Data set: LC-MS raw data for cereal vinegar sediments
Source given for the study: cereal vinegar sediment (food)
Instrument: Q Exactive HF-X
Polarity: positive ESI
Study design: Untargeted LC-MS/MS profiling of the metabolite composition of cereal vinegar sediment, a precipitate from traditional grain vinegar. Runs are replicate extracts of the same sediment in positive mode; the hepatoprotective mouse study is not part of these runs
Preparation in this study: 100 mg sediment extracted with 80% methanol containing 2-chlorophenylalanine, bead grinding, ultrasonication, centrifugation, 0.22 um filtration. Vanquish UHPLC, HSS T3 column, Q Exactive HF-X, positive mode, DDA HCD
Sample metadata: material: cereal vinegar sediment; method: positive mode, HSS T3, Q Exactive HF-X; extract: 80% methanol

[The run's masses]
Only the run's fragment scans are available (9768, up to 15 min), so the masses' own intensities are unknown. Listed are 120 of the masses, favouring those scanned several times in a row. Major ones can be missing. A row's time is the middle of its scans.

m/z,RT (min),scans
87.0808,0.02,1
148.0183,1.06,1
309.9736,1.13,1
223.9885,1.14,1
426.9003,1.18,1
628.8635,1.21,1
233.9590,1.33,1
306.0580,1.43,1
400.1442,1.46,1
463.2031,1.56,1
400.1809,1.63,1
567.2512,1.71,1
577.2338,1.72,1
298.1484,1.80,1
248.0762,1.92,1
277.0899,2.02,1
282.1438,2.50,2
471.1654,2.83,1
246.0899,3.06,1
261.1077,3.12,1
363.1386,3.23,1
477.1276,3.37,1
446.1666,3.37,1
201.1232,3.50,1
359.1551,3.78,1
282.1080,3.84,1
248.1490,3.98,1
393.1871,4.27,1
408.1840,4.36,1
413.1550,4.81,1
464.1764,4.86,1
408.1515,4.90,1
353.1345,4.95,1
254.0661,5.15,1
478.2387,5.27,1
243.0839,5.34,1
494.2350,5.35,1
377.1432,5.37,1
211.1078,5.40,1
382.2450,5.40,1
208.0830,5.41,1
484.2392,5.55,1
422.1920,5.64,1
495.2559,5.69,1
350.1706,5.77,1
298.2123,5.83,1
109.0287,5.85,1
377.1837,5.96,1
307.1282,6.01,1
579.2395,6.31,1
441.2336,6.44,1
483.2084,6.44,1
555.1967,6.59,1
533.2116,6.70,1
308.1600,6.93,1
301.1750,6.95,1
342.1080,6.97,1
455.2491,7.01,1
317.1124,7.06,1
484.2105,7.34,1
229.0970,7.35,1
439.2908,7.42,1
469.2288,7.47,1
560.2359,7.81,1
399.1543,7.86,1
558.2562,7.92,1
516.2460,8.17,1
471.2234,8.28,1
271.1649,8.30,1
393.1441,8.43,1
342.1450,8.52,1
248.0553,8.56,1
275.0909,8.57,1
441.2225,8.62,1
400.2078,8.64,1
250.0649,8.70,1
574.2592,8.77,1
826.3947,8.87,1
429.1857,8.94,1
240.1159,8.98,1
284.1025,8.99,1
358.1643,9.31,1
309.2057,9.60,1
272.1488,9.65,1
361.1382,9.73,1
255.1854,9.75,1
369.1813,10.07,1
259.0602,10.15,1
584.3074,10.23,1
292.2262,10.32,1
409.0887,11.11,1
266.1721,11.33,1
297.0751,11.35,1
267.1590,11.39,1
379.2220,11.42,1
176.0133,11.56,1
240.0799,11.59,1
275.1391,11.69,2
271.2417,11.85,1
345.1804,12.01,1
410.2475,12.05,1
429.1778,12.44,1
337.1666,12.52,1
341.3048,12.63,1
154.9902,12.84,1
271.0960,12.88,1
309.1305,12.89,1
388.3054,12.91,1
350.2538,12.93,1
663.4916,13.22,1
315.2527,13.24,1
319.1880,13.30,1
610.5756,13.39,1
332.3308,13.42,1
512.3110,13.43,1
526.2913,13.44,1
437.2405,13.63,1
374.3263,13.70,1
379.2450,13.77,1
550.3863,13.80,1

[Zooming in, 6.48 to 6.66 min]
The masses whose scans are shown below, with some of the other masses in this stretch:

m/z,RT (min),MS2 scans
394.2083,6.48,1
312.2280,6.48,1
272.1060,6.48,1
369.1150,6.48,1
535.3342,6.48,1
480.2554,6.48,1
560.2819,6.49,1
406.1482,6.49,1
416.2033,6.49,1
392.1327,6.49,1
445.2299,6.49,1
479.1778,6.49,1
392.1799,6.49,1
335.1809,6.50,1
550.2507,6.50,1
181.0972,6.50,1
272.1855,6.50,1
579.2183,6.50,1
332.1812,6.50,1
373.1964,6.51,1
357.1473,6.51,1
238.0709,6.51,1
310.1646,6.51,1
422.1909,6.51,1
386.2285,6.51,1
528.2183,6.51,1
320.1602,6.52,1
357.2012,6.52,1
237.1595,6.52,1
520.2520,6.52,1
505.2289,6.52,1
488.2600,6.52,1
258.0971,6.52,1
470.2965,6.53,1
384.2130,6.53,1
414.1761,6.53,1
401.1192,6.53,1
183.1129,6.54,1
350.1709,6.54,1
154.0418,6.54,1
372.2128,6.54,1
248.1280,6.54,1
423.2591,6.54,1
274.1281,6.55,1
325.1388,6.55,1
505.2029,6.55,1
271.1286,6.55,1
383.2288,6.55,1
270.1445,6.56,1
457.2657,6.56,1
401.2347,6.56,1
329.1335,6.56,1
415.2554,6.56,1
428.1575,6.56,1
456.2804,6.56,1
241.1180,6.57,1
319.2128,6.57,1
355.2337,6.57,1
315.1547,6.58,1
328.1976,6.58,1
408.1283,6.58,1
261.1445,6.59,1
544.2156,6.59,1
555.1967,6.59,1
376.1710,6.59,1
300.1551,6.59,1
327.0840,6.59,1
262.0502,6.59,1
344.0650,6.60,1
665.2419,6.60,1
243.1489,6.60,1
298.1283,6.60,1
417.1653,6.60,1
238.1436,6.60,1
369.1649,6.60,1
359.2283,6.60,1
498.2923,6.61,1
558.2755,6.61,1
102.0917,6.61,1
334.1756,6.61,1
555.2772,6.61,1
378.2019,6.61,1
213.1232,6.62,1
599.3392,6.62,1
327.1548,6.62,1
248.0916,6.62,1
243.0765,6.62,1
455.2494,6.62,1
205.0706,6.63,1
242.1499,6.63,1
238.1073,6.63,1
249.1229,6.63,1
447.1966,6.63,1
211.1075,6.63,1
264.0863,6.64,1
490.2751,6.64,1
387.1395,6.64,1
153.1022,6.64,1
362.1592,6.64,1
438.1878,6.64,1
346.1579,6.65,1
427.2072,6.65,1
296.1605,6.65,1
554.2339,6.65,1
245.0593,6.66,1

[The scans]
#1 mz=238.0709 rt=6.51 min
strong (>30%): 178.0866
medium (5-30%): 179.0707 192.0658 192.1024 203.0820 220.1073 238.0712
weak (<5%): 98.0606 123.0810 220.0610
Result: Composition C11H12NO5+; not identified further.
Assigned peaks:
- 98.0606 = C5H8NO+
- 179.0707 = C10H11O3+ (CHNO2 lost)
- 192.0658 = C10H10NO3+ (CH2O2 lost)
- 238.0712 = C11H12NO5+ precursor

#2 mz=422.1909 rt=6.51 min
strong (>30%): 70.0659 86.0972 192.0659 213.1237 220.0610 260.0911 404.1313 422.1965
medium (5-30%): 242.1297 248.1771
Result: Neutral losses: C6H12O6 to 242.1297. Low-mass fragments fit 86.0972 C5H12N+, 70.0659 C4H8N+.

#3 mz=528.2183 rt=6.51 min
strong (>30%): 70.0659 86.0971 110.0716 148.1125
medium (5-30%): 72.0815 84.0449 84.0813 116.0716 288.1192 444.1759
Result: Low-mass fragments fit 148.1125 C10H14N+, 116.0716 C5H10NO2+, 110.0716 C5H8N3+, 86.0971 C5H12N+, 84.0813 C5H10N+, 84.0449 C4H6NO+, 72.0815 C4H10N+, 70.0659 C4H8N+.

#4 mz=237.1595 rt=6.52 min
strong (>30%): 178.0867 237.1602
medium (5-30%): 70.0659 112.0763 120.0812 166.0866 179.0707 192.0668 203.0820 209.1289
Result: Composition C13H21N2O2+; not identified further.
Assigned peaks:
- 70.0659 = C4H8N+
- 112.0763 = C6H10NO+
- 120.0812 = C8H10N+
- 166.0866 = C9H12NO2+ (C4H9N lost)
- 178.0867 = C10H12NO2+ (C3H9N lost)
- 209.1289 = C11H17N2O2+ (C2H4 lost)
- 237.1602 = C13H21N2O2+ precursor

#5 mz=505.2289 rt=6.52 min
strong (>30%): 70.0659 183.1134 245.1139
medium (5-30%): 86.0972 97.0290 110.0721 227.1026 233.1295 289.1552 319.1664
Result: Ion C24H33N4O8+, likely [M+H]+ of C24H32N4O8; structure open. Likely class: Polypeptides.
Assigned peaks:
- 70.0659 = C4H8N+
- 86.0972 = C5H12N+
- 97.0290 = C5H5O2+
- 110.0721 = C5H8N3+
- 183.1134 = C9H15N2O2+
- 227.1026 = C10H15N2O4+
- 233.1295 = C13H17N2O2+
- 245.1139 = C10H17N2O5+
- 289.1552 = C16H21N2O3+
- 319.1664 = C17H23N2O4+
Possible structures for C24H32N4O8 [M+H]+ (probability):
- O=C(O)CCC(NC(=O)C1CCCN1C(=O)C(Cc1ccc(O)cc1)NC(=O)C1CCCN1)C(=O)O (in silico): 0.16
- other: 0.84

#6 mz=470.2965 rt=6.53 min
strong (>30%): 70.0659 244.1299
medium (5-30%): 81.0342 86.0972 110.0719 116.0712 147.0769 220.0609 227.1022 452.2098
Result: Ion C22H40N5O6+, likely [M+H]+ of C22H39N5O6; structure open. Likely class: Polypeptides.
Assigned peaks:
- 70.0659 = C4H8N+
- 81.0342 = C5H5O+
- 86.0972 = C5H12N+
- 110.0719 = C5H8N3+
- 116.0712 = C5H10NO2+
- 147.0769 = C5H11N2O3+
- 220.0609 = C11H10NO4+
- 227.1022 = C8H13N5O3+•
- 244.1299 = C10H18N3O4+
Possible structures for C22H39N5O6 [M+H]+ (probability):
- CCC(C)C(NC(=O)C(N)CC(C)C)C(=O)N1CCCC1C(=O)NC(CCC(N)=O)C(=O)O (in silico): 0.07
- CCC(C)C(N)C(=O)NC(C(=O)N1CCCC1C(=O)NC(CCC(N)=O)C(=O)O)C(C)CC (in silico): 0.05
- CCC(C)C(N)C(=O)NC(CC(C)C)C(=O)N1CCCC1C(=O)NC(CCC(N)=O)C(=O)O (in silico): 0.03
- other: 0.85

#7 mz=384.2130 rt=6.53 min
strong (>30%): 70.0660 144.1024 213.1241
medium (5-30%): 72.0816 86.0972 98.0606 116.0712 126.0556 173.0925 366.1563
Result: Ion C18H30N3O6+, likely [M+H]+ of C18H29N3O6; structure open.
Assigned peaks:
- 70.0660 = C4H8N+
- 72.0816 = C4H10N+
- 86.0972 = C5H12N+
- 98.0606 = C5H8NO+
- 116.0712 = C5H10NO2+
- 126.0556 = C6H8NO2+
- 144.1024 = C7H14NO2+
- 173.0925 = C7H13N2O3+
- 213.1241 = C10H17N2O3+
Possible structures for C18H29N3O6 [M+H]+ (probability):
- CC(O)C(=O)NC(C(=O)N1CCCC1C(=O)N1CCCC1C(=O)O)C(C)C (in silico): 0.10
- other: 0.90

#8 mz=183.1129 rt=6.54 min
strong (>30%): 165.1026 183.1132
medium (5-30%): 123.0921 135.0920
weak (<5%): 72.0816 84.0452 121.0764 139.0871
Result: Composition C9H15N2O2+; not identified further. May be an in-source fragment.
Assigned peaks:
- 72.0816 = C4H10N+
- 123.0921 = C7H11N2+ (C2H4O2 lost)
- 135.0920 = C8H11N2+ (CH4O2 lost)
- 139.0871 = C7H11N2O+ (C2H4O lost)
- 165.1026 = C9H13N2O+ (H2O lost)
- 183.1132 = C9H15N2O2+ precursor

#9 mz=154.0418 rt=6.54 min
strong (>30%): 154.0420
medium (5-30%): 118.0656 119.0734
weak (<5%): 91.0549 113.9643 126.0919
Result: Composition C8H9ClN+; not identified further.
Assigned peaks:
- 91.0549 = C7H7+ (CH2ClN lost)
- 118.0656 = C8H8N+ (HCl lost)
- 119.0734 = C8H9N+•
- 154.0420 = C8H9ClN+ precursor
Possible structures for C8H8ClN [M+H]+ (probability):
- 5-chloro-2,3-dihydro-1H-indole, Clc1ccc2c(c1)CCN2: 0.12
- 4-chloro-2,3-dihydro-1H-indole, Clc1cccc2c1CCN2: 0.08
- 7-chloro-2,3-dihydro-1H-indole, Clc1cccc2c1NCC2: 0.07
- 6-chloro-2,3-dihydro-1H-indole, Clc1ccc2c(c1)NCC2: 0.03
- other: 0.70

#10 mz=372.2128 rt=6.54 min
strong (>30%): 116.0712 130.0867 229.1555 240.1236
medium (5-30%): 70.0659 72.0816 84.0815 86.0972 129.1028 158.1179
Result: Ion C17H30N3O6+, likely [M+H]+ of C17H29N3O6; structure open.
Assigned peaks:
- 70.0659 = C4H8N+
- 72.0816 = C4H10N+
- 84.0815 = C5H10N+
- 86.0972 = C5H12N+
- 116.0712 = C5H10NO2+
- 129.1028 = C6H13N2O+
- 130.0867 = C6H12NO2+
- 158.1179 = C8H16NO2+
- 229.1555 = C11H21N2O3+
- 240.1236 = C12H18NO4+

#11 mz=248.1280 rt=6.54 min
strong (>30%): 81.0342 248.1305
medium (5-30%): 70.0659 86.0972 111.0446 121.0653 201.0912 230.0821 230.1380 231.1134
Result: Composition C14H18NO3+; not identified further.
Assigned peaks:
- 70.0659 = C4H8N+
- 81.0342 = C5H5O+
- 86.0972 = C5H12N+
- 111.0446 = C6H7O2+
- 121.0653 = C8H9O+
- 201.0912 = C13H13O2+ (CH5NO lost)
- 248.1305 = C14H18NO3+ precursor

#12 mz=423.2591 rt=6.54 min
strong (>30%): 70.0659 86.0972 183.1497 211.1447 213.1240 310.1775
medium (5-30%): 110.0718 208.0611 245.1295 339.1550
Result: Ion C21H35N4O5+, likely [M+H]+ of C21H34N4O5; structure open. Likely class: Polypeptides.
Assigned peaks:
- 70.0659 = C4H8N+
- 86.0972 = C5H12N+
- 110.0718 = C5H8N3+
- 183.1497 = C10H19N2O+
- 208.0611 = C10H10NO4+
- 211.1447 = C11H19N2O2+
- 213.1240 = C10H17N2O3+
- 245.1295 = C14H17N2O2+
- 310.1775 = C15H24N3O4+
Possible structures for C21H34N4O5 [M+H]+ (probability):
- CC(C)CC(N)C(=O)N1CCCC1C(=O)N1CCCC1C(=O)N1CCCC1C(=O)O (in silico): 0.12
- CCC(C)C(N)C(=O)N1CCCC1C(=O)N1CCCC1C(=O)N1CCCC1C(=O)O (in silico): 0.09
- other: 0.79

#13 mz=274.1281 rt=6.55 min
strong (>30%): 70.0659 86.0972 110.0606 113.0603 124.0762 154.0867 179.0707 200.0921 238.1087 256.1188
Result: Composition C12H20NO6+; not identified further.
Assigned peaks:
- 70.0659 = C4H8N+
- 86.0972 = C5H12N+
- 110.0606 = C6H8NO+
- 113.0603 = C6H9O2+
- 124.0762 = C7H10NO+
- 154.0867 = C8H12NO2+
- 179.0707 = C10H11O3+
- 200.0921 = C9H14NO4+ (C3H6O2 lost)
- 238.1087 = C12H16NO4+ (2 H2O lost)
- 256.1188 = C12H18NO5+ (H2O lost)

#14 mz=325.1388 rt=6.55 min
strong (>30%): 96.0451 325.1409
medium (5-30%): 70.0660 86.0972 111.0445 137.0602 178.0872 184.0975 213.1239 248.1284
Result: Ion C15H21N2O6+, likely [M+H]+ of C15H20N2O6; structure open.
Assigned peaks:
- 70.0660 = C4H8N+
- 86.0972 = C5H12N+
- 96.0451 = C5H6NO+
- 111.0445 = C6H7O2+
- 137.0602 = C8H9O2+
- 178.0872 = C10H12NO2+
- 184.0975 = C9H14NO3+
- 213.1239 = C10H17N2O3+
- 248.1284 = C14H18NO3+ (CH3NO3 lost)
- 325.1409 = C15H21N2O6+ precursor

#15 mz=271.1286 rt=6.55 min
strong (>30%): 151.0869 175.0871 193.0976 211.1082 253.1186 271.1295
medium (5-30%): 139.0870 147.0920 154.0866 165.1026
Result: Ion C12H19N2O5+, likely [M+H]+ of C12H18N2O5; structure open.
Assigned peaks:
- 139.0870 = C7H11N2O+
- 147.0920 = C9H11N2+
- 151.0869 = C8H11N2O+
- 154.0866 = C8H12NO2+
- 165.1026 = C9H13N2O+
- 175.0871 = C10H11N2O+
- 193.0976 = C10H13N2O2+ (C2H6O3 lost)
- 211.1082 = C10H15N2O3+ (C2H4O2 lost)
- 253.1186 = C12H17N2O4+ (H2O lost)
- 271.1295 = C12H19N2O5+ precursor

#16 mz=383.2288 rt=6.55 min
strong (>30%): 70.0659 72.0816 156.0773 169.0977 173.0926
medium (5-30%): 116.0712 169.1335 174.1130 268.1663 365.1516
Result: Ion C18H31N4O5+, likely [M+H]+ of C18H30N4O5; structure open.
Assigned peaks:
- 70.0659 = C4H8N+
- 72.0816 = C4H10N+
- 116.0712 = C5H10NO2+
- 156.0773 = C6H10N3O2+
- 169.0977 = C8H13N2O2+
- 169.1335 = C9H17N2O+
- 173.0926 = C7H13N2O3+
- 174.1130 = C8H16NO3+
- 268.1663 = C13H22N3O3+

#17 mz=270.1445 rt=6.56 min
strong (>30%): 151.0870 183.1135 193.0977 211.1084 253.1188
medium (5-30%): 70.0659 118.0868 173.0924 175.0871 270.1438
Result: Composition C12H20N3O4+; not identified further.
Assigned peaks:
- 70.0659 = C4H8N+
- 118.0868 = C5H12NO2+
- 151.0870 = C8H11N2O+
- 173.0924 = C7H13N2O3+ (C5H7NO lost)
- 175.0871 = C10H11N2O+
- 183.1135 = C9H15N2O2+ (C3H5NO2 lost)
- 193.0977 = C10H13N2O2+ (C2H7NO2 lost)
- 211.1084 = C10H15N2O3+ (C2H5NO lost)
- 253.1188 = C12H17N2O4+ (NH3 lost)
- 270.1438 = C12H20N3O4+ precursor

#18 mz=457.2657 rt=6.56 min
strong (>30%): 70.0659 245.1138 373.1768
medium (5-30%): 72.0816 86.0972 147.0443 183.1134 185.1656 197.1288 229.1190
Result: Ion C21H37N4O7+, likely [M+H]+ of C21H36N4O7; structure open.
Assigned peaks:
- 70.0659 = C4H8N+
- 72.0816 = C4H10N+
- 86.0972 = C5H12N+
- 147.0443 = C9H7O2+
- 183.1134 = C9H15N2O2+
- 185.1656 = C10H21N2O+
- 197.1288 = C10H17N2O2+
- 229.1190 = C10H17N2O4+
- 245.1138 = C10H17N2O5+

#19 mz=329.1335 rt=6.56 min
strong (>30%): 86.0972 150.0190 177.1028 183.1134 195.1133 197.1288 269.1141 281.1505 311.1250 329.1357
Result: C14H21N2O7+ fits the precursor's mass; [M+H]+ of C14H20N2O7. Structure not assigned.
Assigned peaks:
- 86.0972 = C5H12N+
- 150.0190 = C7H4NO3+
- 177.1028 = C10H13N2O+
- 183.1134 = C9H15N2O2+
- 195.1133 = C10H15N2O2+
- 197.1288 = C10H17N2O2+
- 269.1141 = C12H17N2O5+ (C2H4O2 lost)
- 311.1250 = C14H19N2O6+ (H2O lost)
- 329.1357 = C14H21N2O7+ precursor

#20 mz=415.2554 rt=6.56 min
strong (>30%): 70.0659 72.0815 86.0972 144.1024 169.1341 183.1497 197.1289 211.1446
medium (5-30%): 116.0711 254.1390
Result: Ion C19H35N4O6+, likely [M+H]+ of C19H34N4O6; structure open. Likely class: Polypeptides.
Assigned peaks:
- 70.0659 = C4H8N+
- 72.0815 = C4H10N+
- 86.0972 = C5H12N+
- 116.0711 = C5H10NO2+
- 144.1024 = C7H14NO2+
- 169.1341 = C9H17N2O+
- 183.1497 = C10H19N2O+
- 197.1289 = C10H17N2O2+
- 211.1446 = C11H19N2O2+
- 254.1390 = C13H20NO4+

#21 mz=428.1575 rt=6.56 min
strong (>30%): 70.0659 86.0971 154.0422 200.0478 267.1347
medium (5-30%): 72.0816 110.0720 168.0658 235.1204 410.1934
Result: Low-mass fragments fit 168.0658 C8H10NO3+, 110.0720 C5H8N3+, 86.0971 C5H12N+, 72.0816 C4H10N+, 70.0659 C4H8N+.

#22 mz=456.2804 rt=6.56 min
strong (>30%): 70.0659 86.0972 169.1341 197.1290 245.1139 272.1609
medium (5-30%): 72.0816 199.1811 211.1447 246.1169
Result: Tentative composition C21H38N5O6+.
Assigned peaks:
- 70.0659 = C4H8N+
- 72.0816 = C4H10N+
- 86.0972 = C5H12N+
- 169.1341 = C9H17N2O+
- 197.1290 = C10H17N2O2+
- 199.1811 = C11H23N2O+
- 211.1447 = C11H19N2O2+
- 245.1139 = C10H17N2O5+
- 246.1169 = C17H14N2+•
- 272.1609 = C12H22N3O4+

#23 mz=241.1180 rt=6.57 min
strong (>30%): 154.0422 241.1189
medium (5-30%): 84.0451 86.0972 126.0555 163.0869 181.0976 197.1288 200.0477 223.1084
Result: Composition C11H17N2O4+; not identified further.
Assigned peaks:
- 84.0451 = C4H6NO+
- 86.0972 = C5H12N+
- 126.0555 = C6H8NO2+
- 154.0422 = C11H6O+•
- 163.0869 = C9H11N2O+ (C2H6O3 lost)
- 181.0976 = C9H13N2O2+ (C2H4O2 lost)
- 197.1288 = C10H17N2O2+ (CO2 lost)
- 223.1084 = C11H15N2O3+ (H2O lost)
- 241.1189 = C11H17N2O4+ precursor

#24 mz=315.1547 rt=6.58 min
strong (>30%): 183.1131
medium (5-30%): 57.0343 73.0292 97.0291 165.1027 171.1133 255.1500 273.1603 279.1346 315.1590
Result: Ion C14H23N2O6+, likely [M+H]+ of C14H22N2O6; structure open.
Assigned peaks:
- 57.0343 = C3H5O+
- 73.0292 = C3H5O2+
- 97.0291 = C5H5O2+
- 165.1027 = C9H13N2O+
- 171.1133 = C8H15N2O2+
- 183.1131 = C9H15N2O2+
- 279.1346 = C14H19N2O4+ (2 H2O lost)
- 315.1590 = C14H23N2O6+ precursor

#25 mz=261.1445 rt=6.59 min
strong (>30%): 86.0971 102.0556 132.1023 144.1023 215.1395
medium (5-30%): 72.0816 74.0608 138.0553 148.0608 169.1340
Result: Ion C11H21N2O5+, likely [M+H]+ of C11H20N2O5; structure open. Likely class: Carboxylic acids and derivatives.
Assigned peaks:
- 72.0816 = C4H10N+
- 74.0608 = C3H8NO+
- 86.0971 = C5H12N+
- 102.0556 = C4H8NO2+
- 132.1023 = C6H14NO2+
- 138.0553 = C7H8NO2+
- 144.1023 = C7H14NO2+
- 148.0608 = C5H10NO4+
- 169.1340 = C9H17N2O+ (C2H4O4 lost)
- 215.1395 = C10H19N2O3+ (CH2O2 lost)
Possible structures for C11H20N2O5 [M+H]+ (probability):
- CC(C)CC(NC(=O)CNC(C)C(=O)O)C(=O)O (in silico): 0.07
- CCC(C)C(NC(=O)CNC(C)C(=O)O)C(=O)O (in silico): 0.05
- other: 0.88

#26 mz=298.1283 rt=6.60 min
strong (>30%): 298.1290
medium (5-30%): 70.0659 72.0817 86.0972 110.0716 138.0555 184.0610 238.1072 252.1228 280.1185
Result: Tentative composition C14H20NO6+.
Assigned peaks:
- 70.0659 = C4H8N+
- 72.0817 = C4H10N+
- 86.0972 = C5H12N+
- 138.0555 = C7H8NO2+
- 184.0610 = C8H10NO4+
- 280.1185 = C14H18NO5+ (H2O lost)
- 298.1290 = C14H20NO6+ precursor

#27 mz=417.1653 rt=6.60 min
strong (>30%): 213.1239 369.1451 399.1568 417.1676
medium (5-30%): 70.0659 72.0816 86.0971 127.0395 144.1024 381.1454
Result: Formula C21H24N2O7 ([M+H]+), rings plus double bonds: 11. No structure assigned.
Assigned peaks:
- 70.0659 = C4H8N+
- 72.0816 = C4H10N+
- 86.0971 = C5H12N+
- 127.0395 = C6H7O3+
- 144.1024 = C7H14NO2+
- 213.1239 = C10H17N2O3+
- 369.1451 = C20H21N2O5+ (CH4O2 lost)
- 381.1454 = C21H21N2O5+ (2 H2O lost)
- 399.1568 = C21H23N2O6+ (H2O lost)
- 417.1676 = C21H25N2O7+ precursor

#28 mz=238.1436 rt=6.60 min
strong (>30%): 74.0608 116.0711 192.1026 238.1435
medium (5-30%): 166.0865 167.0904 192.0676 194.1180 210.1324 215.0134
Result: Ion C13H20NO3+, likely [M+H]+ of C13H19NO3; structure open. Likely class: Carboxylic acids and derivatives.
Assigned peaks:
- 74.0608 = C3H8NO+
- 116.0711 = C5H10NO2+
- 166.0865 = C9H12NO2+ (C4H8O lost)
- 192.1026 = C11H14NO2+ (C2H6O lost)
- 194.1180 = C11H16NO2+ (C2H4O lost)
- 238.1435 = C13H20NO3+ precursor
Possible structures for C13H19NO3 [M+H]+ (probability):
- 3-hydroxy-2-(3-phenylpropylamino)butanoic acid, CC(O)C(NCCCc1ccccc1)C(=O)O: 0.16
- other: 0.84

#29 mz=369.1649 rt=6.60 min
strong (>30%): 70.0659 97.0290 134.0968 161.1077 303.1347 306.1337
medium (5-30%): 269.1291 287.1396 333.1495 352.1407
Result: Tentative composition C17H25N2O7+. Another ion of the same compound would help confirm this.
Assigned peaks:
- 70.0659 = C4H8N+
- 97.0290 = C5H5O2+
- 134.0968 = C9H12N+
- 161.1077 = C10H13N2+
- 269.1291 = C16H17N2O2+
- 287.1396 = C16H19N2O3+
- 303.1347 = C16H19N2O4+
- 352.1407 = C17H22NO7+ (NH3 lost)

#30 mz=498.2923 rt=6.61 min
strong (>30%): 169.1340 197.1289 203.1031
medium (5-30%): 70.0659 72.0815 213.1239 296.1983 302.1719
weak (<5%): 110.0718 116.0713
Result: Ion C23H40N5O7+, likely [M+H]+ of C23H39N5O7; structure open. Likely class: Polypeptides.
Assigned peaks:
- 70.0659 = C4H8N+
- 72.0815 = C4H10N+
- 110.0718 = C5H8N3+
- 116.0713 = C5H10NO2+
- 169.1340 = C9H17N2O+
- 197.1289 = C10H17N2O2+
- 203.1031 = C8H15N2O4+
- 213.1239 = C10H17N2O3+
- 296.1983 = C15H26N3O3+
- 302.1719 = C13H24N3O5+

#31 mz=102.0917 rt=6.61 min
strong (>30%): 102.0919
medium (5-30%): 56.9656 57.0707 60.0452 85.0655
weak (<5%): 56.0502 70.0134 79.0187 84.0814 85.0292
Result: Composition C5H12NO+; not identified further.
Assigned peaks:
- 56.0502 = C3H6N+ (C2H6O lost)
- 57.0707 = C4H9+ (CH3NO lost)
- 60.0452 = C2H6NO+ (C3H6 lost)
- 84.0814 = C5H10N+ (H2O lost)
- 85.0655 = C5H9O+ (NH3 lost)
- 102.0919 = C5H12NO+ precursor

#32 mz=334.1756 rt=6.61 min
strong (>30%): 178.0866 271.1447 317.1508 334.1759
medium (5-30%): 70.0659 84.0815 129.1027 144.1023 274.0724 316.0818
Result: Tentative composition C17H24N3O4+.
Assigned peaks:
- 70.0659 = C4H8N+
- 84.0815 = C5H10N+
- 129.1027 = C6H13N2O+
- 144.1023 = C7H14NO2+
- 178.0866 = C10H12NO2+
- 271.1447 = C16H19N2O2+ (CH5NO2 lost)
- 317.1508 = C17H21N2O4+ (NH3 lost)
- 334.1759 = C17H24N3O4+ precursor

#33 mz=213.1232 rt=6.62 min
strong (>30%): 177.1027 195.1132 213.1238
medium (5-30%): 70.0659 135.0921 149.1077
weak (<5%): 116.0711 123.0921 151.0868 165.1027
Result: Composition C10H17N2O3+; not identified further. Likely class: Diazines.
Assigned peaks:
- 70.0659 = C4H8N+
- 116.0711 = C5H10NO2+ (C5H7NO lost)
- 123.0921 = C7H11N2+ (C3H6O3 lost)
- 135.0921 = C8H11N2+ (C2H6O3 lost)
- 149.1077 = C9H13N2+ (CH2O2 + H2O lost)
- 151.0868 = C8H11N2O+ (C2H6O2 lost)
- 165.1027 = C9H13N2O+ (CH4O2 lost)
- 177.1027 = C10H13N2O+ (2 H2O lost)
- 195.1132 = C10H15N2O2+ (H2O lost)
- 213.1238 = C10H17N2O3+ precursor

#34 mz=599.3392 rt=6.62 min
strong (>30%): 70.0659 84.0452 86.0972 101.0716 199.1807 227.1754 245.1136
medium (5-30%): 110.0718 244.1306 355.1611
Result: Ion C27H47N6O9+, likely [M+H]+ of C27H46N6O9; structure open.
Assigned peaks:
- 70.0659 = C4H8N+
- 84.0452 = C4H6NO+
- 86.0972 = C5H12N+
- 101.0716 = C4H9N2O+
- 110.0718 = C5H8N3+
- 199.1807 = C11H23N2O+
- 244.1306 = C10H18N3O4+
- 245.1136 = C10H17N2O5+

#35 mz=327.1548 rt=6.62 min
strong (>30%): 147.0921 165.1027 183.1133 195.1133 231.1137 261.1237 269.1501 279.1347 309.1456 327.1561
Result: Composition C15H23N2O6+; not identified further.
Assigned peaks:
- 147.0921 = C9H11N2+
- 165.1027 = C9H13N2O+
- 183.1133 = C9H15N2O2+
- 195.1133 = C10H15N2O2+
- 231.1137 = C13H15N2O2+
- 261.1237 = C14H17N2O3+
- 269.1501 = C13H21N2O4+ (C2H2O2 lost)
- 279.1347 = C14H19N2O4+ (CH4O2 lost)
- 309.1456 = C15H21N2O5+ (H2O lost)
- 327.1561 = C15H23N2O6+ precursor

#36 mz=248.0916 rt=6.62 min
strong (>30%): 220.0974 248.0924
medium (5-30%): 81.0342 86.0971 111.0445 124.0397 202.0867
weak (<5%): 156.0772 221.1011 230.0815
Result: Composition C13H14NO4+; not identified further.
Assigned peaks:
- 81.0342 = C5H5O+
- 111.0445 = C6H7O2+
- 124.0397 = C6H6NO2+
- 202.0867 = C12H12NO2+ (CH2O2 lost)
- 220.0974 = C12H14NO3+ (CO lost)
- 248.0924 = C13H14NO4+ precursor

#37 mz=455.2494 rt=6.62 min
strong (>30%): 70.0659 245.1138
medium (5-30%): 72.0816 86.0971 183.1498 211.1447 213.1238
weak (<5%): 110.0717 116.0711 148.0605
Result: Composition C21H35N4O7+; not identified further. Likely class: Polypeptides.
Assigned peaks:
- 70.0659 = C4H8N+
- 72.0816 = C4H10N+
- 86.0971 = C5H12N+
- 116.0711 = C5H10NO2+
- 183.1498 = C10H19N2O+
- 211.1447 = C11H19N2O2+
- 213.1238 = C10H17N2O3+
- 245.1138 = C10H17N2O5+

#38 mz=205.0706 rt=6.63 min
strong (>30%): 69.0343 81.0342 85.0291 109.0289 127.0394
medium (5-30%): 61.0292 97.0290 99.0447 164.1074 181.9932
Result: Composition C8H13O6+; not identified further.
Assigned peaks:
- 61.0292 = C2H5O2+
- 69.0343 = C4H5O+
- 81.0342 = C5H5O+
- 85.0291 = C4H5O2+
- 97.0290 = C5H5O2+
- 99.0447 = C5H7O2+
- 109.0289 = C6H5O2+
- 127.0394 = C6H7O3+ (C2H6O3 lost)

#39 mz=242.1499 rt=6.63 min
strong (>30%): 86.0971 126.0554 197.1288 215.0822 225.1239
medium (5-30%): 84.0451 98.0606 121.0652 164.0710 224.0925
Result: Composition C11H20N3O3+; not identified further. Likely class: Carboxylic acids and derivatives.
Assigned peaks:
- 84.0451 = C4H6NO+
- 86.0971 = C5H12N+
- 98.0606 = C5H8NO+
- 121.0652 = C8H9O+
- 126.0554 = C6H8NO2+
- 164.0710 = C9H10NO2+
- 197.1288 = C10H17N2O2+ (CH3NO lost)
- 225.1239 = C11H17N2O3+ (NH3 lost)

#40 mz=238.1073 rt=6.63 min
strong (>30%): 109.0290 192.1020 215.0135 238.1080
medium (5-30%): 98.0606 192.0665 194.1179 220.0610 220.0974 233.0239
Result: Composition C12H16NO4+; not identified further.
Assigned peaks:
- 98.0606 = C5H8NO+
- 109.0290 = C6H5O2+
- 192.0665 = C10H10NO3+ (C2H6O lost)
- 192.1020 = C11H14NO2+ (CH2O2 lost)
- 194.1179 = C11H16NO2+ (CO2 lost)
- 220.0974 = C12H14NO3+ (H2O lost)
- 238.1080 = C12H16NO4+ precursor

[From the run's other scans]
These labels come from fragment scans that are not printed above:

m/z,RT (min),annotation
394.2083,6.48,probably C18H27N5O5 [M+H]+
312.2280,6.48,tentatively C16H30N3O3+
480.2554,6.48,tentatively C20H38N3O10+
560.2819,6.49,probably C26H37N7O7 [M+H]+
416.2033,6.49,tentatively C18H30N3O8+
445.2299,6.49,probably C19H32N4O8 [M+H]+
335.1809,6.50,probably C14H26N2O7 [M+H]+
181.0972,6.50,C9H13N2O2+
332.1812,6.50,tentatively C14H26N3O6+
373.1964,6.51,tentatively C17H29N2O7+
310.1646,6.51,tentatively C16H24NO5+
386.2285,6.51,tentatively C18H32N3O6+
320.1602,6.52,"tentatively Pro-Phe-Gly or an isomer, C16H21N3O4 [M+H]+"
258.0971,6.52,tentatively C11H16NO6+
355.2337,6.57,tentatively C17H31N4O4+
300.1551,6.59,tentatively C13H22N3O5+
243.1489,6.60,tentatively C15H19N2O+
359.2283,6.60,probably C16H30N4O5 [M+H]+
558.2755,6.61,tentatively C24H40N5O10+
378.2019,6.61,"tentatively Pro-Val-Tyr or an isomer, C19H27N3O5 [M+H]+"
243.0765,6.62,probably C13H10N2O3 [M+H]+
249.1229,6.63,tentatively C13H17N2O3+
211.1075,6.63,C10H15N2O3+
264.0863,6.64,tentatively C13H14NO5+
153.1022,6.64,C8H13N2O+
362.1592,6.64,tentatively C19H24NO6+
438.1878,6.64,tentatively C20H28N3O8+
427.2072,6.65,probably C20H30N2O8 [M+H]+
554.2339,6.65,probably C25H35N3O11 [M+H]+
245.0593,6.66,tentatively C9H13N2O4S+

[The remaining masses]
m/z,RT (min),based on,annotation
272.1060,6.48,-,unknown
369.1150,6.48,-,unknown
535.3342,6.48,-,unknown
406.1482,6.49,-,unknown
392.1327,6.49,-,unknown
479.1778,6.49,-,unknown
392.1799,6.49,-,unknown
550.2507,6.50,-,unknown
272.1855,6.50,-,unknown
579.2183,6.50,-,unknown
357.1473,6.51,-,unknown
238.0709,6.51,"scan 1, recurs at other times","C11H12NO5+ (perhaps background, or a peak's tail)"
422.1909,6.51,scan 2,unknown
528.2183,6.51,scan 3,unknown
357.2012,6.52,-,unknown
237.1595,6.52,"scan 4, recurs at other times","C13H21N2O2+ (perhaps background, or a peak's tail)"
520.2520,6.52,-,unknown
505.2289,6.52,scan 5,probably C24H32N4O8 [M+H]+
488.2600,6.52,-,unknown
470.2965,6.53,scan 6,probably C22H39N5O6 [M+H]+
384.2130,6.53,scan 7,probably C18H29N3O6 [M+H]+
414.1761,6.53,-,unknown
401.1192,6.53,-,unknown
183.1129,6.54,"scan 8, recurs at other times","C9H15N2O2+ (perhaps background, or a peak's tail)"
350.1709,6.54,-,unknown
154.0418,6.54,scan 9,C8H9ClN+
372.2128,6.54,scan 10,probably C17H29N3O6 [M+H]+
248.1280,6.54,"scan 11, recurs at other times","C14H18NO3+ (perhaps background, or a peak's tail)"
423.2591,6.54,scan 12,probably C21H34N4O5 [M+H]+
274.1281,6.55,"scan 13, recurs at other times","C12H20NO6+ (perhaps background, or a peak's tail)"
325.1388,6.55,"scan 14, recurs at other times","probably C15H20N2O6 [M+H]+ (perhaps background, or a peak's tail)"
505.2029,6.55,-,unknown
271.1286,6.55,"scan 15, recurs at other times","probably C12H18N2O5 [M+H]+ (perhaps background, or a peak's tail)"
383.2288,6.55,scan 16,probably C18H30N4O5 [M+H]+
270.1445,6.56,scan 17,C12H20N3O4+
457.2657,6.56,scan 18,probably C21H36N4O7 [M+H]+
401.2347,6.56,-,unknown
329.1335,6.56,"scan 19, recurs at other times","probably C14H20N2O7 [M+H]+ (perhaps background, or a peak's tail)"
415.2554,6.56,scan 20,probably C19H34N4O6 [M+H]+
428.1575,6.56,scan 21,unknown
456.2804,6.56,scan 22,tentatively C21H38N5O6+
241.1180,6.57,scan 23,C11H17N2O4+
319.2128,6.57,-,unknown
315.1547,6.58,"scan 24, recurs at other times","probably C14H22N2O6 [M+H]+ (perhaps background, or a peak's tail)"
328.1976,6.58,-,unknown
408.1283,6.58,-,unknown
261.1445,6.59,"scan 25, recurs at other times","probably C11H20N2O5 [M+H]+ (perhaps background, or a peak's tail)"
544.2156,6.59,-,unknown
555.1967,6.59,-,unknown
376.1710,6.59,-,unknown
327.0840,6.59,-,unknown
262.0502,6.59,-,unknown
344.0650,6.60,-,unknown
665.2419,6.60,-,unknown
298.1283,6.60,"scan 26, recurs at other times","tentatively C14H20NO6+ (perhaps background, or a peak's tail)"
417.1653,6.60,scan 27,probably C21H24N2O7 [M+H]+
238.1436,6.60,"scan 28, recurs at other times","probably C13H19NO3 [M+H]+ (perhaps background, or a peak's tail)"
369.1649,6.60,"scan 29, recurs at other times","tentatively C17H25N2O7+ (perhaps background, or a peak's tail)"
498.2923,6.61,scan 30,probably C23H39N5O7 [M+H]+
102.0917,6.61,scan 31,C5H12NO+
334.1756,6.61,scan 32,tentatively C17H24N3O4+
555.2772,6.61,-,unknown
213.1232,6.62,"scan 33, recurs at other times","C10H17N2O3+ (perhaps background, or a peak's tail)"
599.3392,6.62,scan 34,probably C27H46N6O9 [M+H]+
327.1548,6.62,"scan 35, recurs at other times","C15H23N2O6+ (perhaps background, or a peak's tail)"
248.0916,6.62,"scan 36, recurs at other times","C13H14NO4+ (perhaps background, or a peak's tail)"
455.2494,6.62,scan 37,C21H35N4O7+
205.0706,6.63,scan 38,C8H13O6+
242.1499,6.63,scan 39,C11H20N3O3+
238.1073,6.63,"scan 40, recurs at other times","C12H16NO4+ (perhaps background, or a peak's tail)"
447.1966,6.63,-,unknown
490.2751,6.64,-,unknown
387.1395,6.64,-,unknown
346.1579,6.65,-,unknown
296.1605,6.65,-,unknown